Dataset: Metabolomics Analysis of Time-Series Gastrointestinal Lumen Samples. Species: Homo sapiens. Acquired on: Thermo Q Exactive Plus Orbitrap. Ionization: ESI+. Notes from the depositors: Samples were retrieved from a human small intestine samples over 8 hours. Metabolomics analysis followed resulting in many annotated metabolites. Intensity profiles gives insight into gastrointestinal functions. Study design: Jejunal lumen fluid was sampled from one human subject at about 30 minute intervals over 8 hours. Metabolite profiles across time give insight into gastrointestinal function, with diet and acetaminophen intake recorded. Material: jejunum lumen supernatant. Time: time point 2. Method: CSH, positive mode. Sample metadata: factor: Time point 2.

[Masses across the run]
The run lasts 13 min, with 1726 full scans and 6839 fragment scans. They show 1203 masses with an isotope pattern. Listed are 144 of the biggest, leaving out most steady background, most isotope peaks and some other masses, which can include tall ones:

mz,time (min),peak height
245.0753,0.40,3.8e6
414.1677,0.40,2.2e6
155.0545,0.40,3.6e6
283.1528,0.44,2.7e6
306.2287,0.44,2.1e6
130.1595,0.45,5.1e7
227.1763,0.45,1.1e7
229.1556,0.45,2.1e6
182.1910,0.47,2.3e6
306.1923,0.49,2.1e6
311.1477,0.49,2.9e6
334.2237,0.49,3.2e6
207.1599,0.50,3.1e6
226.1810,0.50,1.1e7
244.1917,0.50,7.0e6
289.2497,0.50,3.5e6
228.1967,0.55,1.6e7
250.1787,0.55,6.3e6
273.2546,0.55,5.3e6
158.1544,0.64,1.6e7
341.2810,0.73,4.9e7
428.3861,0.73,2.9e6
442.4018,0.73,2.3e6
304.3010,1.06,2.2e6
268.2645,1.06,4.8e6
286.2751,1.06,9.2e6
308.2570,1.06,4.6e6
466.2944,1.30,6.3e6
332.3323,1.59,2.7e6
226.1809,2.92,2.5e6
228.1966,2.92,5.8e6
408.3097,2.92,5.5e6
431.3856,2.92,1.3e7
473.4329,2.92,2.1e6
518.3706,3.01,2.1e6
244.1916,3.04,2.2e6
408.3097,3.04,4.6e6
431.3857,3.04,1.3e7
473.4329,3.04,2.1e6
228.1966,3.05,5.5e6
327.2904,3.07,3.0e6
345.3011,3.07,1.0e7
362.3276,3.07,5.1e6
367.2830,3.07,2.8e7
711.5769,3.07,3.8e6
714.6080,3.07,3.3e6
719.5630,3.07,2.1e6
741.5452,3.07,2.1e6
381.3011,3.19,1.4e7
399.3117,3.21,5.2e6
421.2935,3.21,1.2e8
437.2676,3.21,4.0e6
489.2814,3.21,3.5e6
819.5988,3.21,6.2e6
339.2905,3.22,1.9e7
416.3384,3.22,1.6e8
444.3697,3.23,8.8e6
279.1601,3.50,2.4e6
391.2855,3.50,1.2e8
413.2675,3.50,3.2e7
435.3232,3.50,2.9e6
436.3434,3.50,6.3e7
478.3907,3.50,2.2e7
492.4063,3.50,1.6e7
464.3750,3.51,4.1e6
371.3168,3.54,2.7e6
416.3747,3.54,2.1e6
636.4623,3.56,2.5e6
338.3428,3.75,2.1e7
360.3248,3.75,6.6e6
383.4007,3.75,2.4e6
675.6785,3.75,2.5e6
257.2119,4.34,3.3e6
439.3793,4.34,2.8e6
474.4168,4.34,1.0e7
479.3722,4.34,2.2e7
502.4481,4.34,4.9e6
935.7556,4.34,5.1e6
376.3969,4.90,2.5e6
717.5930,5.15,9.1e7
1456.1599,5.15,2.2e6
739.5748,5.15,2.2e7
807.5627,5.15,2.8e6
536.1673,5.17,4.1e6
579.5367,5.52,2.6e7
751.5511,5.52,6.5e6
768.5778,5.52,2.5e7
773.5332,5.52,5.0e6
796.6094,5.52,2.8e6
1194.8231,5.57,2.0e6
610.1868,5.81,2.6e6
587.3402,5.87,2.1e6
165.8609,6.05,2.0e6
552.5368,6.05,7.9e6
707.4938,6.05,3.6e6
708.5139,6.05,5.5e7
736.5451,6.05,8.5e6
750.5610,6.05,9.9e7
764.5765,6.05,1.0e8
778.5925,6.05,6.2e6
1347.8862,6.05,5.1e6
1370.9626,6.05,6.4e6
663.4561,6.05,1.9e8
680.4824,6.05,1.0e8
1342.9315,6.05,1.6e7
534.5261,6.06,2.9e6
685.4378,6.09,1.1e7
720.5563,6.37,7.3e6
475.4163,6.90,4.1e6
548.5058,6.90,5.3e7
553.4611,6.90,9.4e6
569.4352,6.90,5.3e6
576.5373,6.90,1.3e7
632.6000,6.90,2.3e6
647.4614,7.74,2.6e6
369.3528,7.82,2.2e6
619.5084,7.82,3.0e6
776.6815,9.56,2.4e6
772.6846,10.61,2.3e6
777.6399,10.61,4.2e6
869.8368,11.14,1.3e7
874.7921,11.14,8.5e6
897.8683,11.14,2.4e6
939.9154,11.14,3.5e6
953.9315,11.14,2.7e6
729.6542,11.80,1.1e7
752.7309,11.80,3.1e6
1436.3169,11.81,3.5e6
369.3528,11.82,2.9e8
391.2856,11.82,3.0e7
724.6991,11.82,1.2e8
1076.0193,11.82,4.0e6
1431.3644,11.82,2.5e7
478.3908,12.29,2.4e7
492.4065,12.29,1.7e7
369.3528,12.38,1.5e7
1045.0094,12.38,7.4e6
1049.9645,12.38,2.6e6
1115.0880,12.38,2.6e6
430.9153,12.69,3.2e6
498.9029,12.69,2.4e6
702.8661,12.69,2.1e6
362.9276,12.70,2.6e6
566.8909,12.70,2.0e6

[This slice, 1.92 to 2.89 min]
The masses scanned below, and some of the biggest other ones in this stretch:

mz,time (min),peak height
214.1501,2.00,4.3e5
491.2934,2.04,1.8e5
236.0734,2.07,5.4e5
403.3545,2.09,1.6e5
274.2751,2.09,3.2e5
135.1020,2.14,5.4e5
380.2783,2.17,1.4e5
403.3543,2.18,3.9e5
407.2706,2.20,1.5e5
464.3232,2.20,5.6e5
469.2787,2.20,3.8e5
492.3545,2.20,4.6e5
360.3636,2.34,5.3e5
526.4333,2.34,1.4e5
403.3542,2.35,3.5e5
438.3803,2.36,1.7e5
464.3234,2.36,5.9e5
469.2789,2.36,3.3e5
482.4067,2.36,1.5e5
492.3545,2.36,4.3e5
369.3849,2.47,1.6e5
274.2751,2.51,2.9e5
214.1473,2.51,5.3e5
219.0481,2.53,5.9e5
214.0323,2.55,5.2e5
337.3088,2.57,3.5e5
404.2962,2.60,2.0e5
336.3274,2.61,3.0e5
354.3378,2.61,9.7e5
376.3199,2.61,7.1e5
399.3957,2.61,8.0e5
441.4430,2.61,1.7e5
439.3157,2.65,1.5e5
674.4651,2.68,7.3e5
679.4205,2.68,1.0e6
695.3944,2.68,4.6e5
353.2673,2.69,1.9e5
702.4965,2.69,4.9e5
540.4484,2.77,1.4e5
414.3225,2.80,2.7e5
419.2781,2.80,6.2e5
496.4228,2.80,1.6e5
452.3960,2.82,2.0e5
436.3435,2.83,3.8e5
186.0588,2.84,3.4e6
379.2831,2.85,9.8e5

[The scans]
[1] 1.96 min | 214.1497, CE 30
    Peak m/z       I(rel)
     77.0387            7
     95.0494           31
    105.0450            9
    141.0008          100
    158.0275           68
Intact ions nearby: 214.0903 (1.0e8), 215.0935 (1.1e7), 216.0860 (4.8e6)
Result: Unassigned. The spectrum may be mixed.

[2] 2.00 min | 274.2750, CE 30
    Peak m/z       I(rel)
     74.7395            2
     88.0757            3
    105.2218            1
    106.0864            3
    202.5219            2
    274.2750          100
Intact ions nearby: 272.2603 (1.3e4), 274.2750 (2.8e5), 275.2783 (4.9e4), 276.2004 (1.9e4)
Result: Composition C16H36NO2+; not identified further. This scan alone may not settle the call. Estimated probability 0.98.
Peaks: 274.2750 = C16H36NO2+ (precursor); 106.0864 = C4H12NO2+; 88.0757 = C4H10NO+

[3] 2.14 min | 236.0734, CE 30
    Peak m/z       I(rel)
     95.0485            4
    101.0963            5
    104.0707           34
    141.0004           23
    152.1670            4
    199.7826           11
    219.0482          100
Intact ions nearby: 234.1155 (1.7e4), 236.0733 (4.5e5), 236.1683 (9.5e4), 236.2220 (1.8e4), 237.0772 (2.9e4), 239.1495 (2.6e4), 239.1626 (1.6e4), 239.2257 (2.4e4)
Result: By mass alone: 104.0707 C4H10NO2+.

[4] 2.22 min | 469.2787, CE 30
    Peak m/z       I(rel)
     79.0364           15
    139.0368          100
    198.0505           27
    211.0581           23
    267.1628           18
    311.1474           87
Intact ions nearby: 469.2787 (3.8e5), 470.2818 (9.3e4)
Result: Tentative formulas, best first: C23H42NaO8+, score 0.43.

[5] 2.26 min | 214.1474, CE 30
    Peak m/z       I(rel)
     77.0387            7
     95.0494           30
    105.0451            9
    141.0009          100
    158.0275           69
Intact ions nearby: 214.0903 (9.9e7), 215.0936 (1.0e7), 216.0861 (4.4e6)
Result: No annotation. The spectrum may be mixed.

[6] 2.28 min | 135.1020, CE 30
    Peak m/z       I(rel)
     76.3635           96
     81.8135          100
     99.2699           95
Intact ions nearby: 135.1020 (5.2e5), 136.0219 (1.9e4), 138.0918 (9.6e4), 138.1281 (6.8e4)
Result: Composition C6H15O3+; not identified further. This scan alone may not settle the call. Some main peaks are unassigned, so the spectrum may be mixed.

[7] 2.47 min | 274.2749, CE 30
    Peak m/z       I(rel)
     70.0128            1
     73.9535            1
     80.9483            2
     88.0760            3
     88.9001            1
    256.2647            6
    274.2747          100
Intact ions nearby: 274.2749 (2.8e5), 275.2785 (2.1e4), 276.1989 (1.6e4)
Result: Composition C16H36NO2+; not identified further. Estimated probability 0.99.
Peaks: 274.2747 = C16H36NO2+ (precursor); 256.2647 = C16H34NO+ loss of H2O; 88.0760 = C4H10NO+

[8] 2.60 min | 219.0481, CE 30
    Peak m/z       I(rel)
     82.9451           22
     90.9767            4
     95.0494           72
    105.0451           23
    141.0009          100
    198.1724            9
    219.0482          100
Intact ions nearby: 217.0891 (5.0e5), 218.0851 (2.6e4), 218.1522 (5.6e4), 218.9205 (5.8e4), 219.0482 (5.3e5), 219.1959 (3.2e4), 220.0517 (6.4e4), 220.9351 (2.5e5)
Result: Likely Diphenylsulfone, O=S(=O)(c1ccccc1)c1ccccc1 (C12H10O2S, [M+H]+). Estimated probability 0.88. Class: Benzene and substituted derivatives.
Ranked candidates for C12H10O2S [M+H]+: Diphenylsulfone, O=S(=O)(c1ccccc1)c1ccccc1, p=0.88; none of these, p=0.12
Peaks: 219.0482 = C12H11O2S+ (precursor); 141.0009 = C6H5O2S+ (*S(=O)(=O)c1ccccc1); 95.0494 = C6H7O+

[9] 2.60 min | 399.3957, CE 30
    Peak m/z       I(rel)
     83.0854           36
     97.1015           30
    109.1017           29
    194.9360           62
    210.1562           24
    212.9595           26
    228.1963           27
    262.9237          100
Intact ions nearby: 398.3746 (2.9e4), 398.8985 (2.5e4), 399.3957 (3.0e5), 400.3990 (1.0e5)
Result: By mass alone: 109.1017 C8H13+, 97.1015 C7H13+, 83.0854 C6H11+.

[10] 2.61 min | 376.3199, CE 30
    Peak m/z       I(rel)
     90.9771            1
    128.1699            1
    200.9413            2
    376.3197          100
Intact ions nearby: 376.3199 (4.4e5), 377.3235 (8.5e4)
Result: Composition C22H43NNaO2+; not identified further. This ion alone may not settle the call.

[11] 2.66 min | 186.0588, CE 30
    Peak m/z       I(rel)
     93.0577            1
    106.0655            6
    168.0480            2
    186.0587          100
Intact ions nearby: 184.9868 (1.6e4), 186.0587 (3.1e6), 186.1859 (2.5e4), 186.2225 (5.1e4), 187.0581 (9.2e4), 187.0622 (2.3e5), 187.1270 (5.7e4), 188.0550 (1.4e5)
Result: Tentative composition C8H12NO2S+. This spectrum alone may not be enough to confirm it. Estimated probability 0.79.
Peaks: 186.0587 = C8H12NO2S+ (precursor); 168.0480 = C8H10NOS+ loss of H2O; 106.0655 = C7H8N+ loss of CH4O2S; 93.0577 = C6H7N+•

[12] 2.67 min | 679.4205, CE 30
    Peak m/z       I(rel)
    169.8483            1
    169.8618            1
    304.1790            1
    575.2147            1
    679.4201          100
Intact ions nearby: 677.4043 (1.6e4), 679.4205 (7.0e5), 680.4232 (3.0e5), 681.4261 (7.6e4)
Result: Composition C39H60NaO8+; not identified further. This ion alone may not settle the call.

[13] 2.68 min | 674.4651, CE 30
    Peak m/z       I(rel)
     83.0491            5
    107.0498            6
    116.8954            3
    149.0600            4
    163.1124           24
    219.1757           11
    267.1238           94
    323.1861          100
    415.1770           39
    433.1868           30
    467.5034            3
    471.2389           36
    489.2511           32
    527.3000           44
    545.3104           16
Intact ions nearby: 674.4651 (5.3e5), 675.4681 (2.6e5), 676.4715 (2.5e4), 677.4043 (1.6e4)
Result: Comes out with scan 12, and the two masses fit one molecule, C39H60O8, as [M+Na]+ there and [M+NH4]+ here. Likely CC(C)(C)c1cc(CCC(=O)OCC(CO)(CO)COC(=O)CCc2cc(C(C)(C)C)c(O)c(C(C)(C)C)c2)cc(C(C)(C)C)c1O (C39H60O8, [M+NH4]+). Estimated probability 0.77.
Ranked candidates for C39H60O8 [M+NH4]+: CC(C)(C)c1cc(CCC(=O)OCC(CO)(CO)COC(=O)CCc2cc(C(C)(C)C)c(O)c(C(C)(C)C)c2)cc(C(C)(C)C)c1O, p=0.77; none of these, p=0.23
Peaks: 489.2511 = C27H37O8+; 433.1868 = C23H29O8+; 323.1861 = C18H27O5+; 267.1238 = C14H19O5+; 219.1757 = C15H23O+ (*Cc1cc(C(C)(C)C)c(O)c(C(C)(C)C)c1); 163.1124 = C11H15O+; 149.0600 = C9H9O2+; 107.0498 = C7H7O+ hydroxybenzyl; 83.0491 = C5H7O+

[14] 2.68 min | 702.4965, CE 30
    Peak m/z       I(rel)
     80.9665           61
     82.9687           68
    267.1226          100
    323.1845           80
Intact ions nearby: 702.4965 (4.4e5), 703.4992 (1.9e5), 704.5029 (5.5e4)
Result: Tentative composition C41H68NO8+. This scan alone may not settle the call.

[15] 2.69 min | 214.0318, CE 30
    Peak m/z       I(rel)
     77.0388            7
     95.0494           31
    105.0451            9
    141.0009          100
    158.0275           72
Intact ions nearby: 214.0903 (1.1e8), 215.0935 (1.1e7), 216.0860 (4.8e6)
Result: Unknown. The spectrum may be mixed.

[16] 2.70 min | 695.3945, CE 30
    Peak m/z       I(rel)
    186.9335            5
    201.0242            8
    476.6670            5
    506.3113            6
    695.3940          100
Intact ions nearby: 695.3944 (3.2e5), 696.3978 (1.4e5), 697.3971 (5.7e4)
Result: Comes out with scan 13, and together they fit one molecule, C39H60O8, as [M+NH4]+ there and [M+K]+ here. That would make the ion C39H60KO8+.

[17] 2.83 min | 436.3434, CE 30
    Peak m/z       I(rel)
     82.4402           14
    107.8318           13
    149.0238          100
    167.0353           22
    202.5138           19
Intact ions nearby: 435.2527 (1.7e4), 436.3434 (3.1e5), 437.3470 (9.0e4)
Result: C26H46NO4+; most likely C26H42O4 as [M+NH4]+. No structure assigned. Estimated probability 0.97.
Ranked candidates for C26H42O4 [M+NH4]+: Dinonyl phthalate, CCCCCCCCCOC(=O)c1ccccc1C(=O)OCCCCCCCCC, p=0.10; bis(2-ethylheptyl) benzene-1,2-dicarboxylate, CCCCCC(CC)COC(=O)c1ccccc1C(=O)OCC(CC)CCCCC, p=0.05; Di(2,6-dimethyl-4-heptyl) phthalate, CC(C)CC(CC(C)C)OC(=O)c1ccccc1C(=O)OC(CC(C)C)CC(C)C, p=0.05; dinonan-2-yl benzene-1,3-dicarboxylate, CCCCCCCC(C)OC(=O)c1cccc(C(=O)OC(C)CCCCCCC)c1, p=0.04; none of these, p=0.76
Peaks: 167.0353 = C8H7O4+; 149.0238 = C8H5O3+

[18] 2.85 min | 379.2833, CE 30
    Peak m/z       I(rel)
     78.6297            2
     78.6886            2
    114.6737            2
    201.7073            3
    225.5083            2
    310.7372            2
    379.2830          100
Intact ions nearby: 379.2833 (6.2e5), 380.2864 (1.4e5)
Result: Composition C21H40NaO4+; not identified further. This ion alone may not settle the call.

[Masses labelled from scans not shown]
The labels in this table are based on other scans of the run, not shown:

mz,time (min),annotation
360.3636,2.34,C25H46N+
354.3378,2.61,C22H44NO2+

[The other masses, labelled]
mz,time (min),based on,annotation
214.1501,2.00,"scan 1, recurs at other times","unknown (perhaps background, or a peak's tail)"
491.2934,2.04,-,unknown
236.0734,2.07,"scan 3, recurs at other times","unknown (perhaps background, or a peak's tail)"
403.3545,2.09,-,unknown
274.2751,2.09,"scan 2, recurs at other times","probably C16H36NO2+ (perhaps background, or a peak's tail)"
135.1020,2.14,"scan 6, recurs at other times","probably C6H15O3+ (the spectrum may be mixed) (perhaps background, or a peak's tail)"
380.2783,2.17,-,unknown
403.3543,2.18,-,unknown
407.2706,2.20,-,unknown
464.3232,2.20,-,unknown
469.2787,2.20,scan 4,unknown
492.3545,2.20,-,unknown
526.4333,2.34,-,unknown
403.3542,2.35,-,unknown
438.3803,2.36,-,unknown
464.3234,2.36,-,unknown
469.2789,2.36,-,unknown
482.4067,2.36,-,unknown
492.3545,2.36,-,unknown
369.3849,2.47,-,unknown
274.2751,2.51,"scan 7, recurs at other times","C16H36NO2+ (perhaps background, or a peak's tail)"
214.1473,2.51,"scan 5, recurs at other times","unknown (perhaps background, or a peak's tail)"
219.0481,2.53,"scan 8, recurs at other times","likely Diphenylsulfone, C12H10O2S [M+H]+, usually a lab contaminant (perhaps background, or a peak's tail)"
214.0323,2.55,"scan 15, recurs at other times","unknown (perhaps background, or a peak's tail)"
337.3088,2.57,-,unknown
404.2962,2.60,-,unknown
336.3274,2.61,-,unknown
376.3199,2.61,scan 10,probably C22H43NNaO2+
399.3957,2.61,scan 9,unknown
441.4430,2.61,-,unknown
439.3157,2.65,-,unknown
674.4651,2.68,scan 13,"likely CC(C)(C)c1cc(CCC(=O)OCC(CO)(CO)COC(=O)CCc2cc(C(C)(C)C)c(O)c(C(C)(C)C)c2)cc(C(C)(C)C)c1O, C39H60O8 [M+NH4]+, usually a lab contaminant"
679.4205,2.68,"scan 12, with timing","probably [M+Na]+ of the molecule that gives 674.4651 (C39H60O8), usually a lab contaminant"
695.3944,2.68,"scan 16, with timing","probably [M+K]+ of the molecule that gives 674.4651 (C39H60O8), usually a lab contaminant"
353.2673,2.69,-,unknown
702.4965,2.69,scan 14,tentatively C41H68NO8+
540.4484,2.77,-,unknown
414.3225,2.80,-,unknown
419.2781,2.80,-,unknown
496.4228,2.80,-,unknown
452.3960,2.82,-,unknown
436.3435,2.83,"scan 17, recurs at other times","probably C26H42O4 [M+NH4]+ (perhaps background, or a peak's tail)"
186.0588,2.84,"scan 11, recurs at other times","tentatively C8H12NO2S+ (perhaps background, or a peak's tail)"
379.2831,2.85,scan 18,probably C21H40NaO4+

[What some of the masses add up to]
- At 2.68 min, 3 masses probably come from one molecule, likely CC(C)(C)c1cc(CCC(=O)OCC(CO)(CO)COC(=O)CCc2cc(C(C)(C)C)c(O)c(C(C)(C)C)c2)cc(C(C)(C)C)c1O (C39H60O8), usually a lab contaminant: 674.4651 [M+NH4]+, 679.4205 [M+Na]+ and 695.3944 [M+K]+.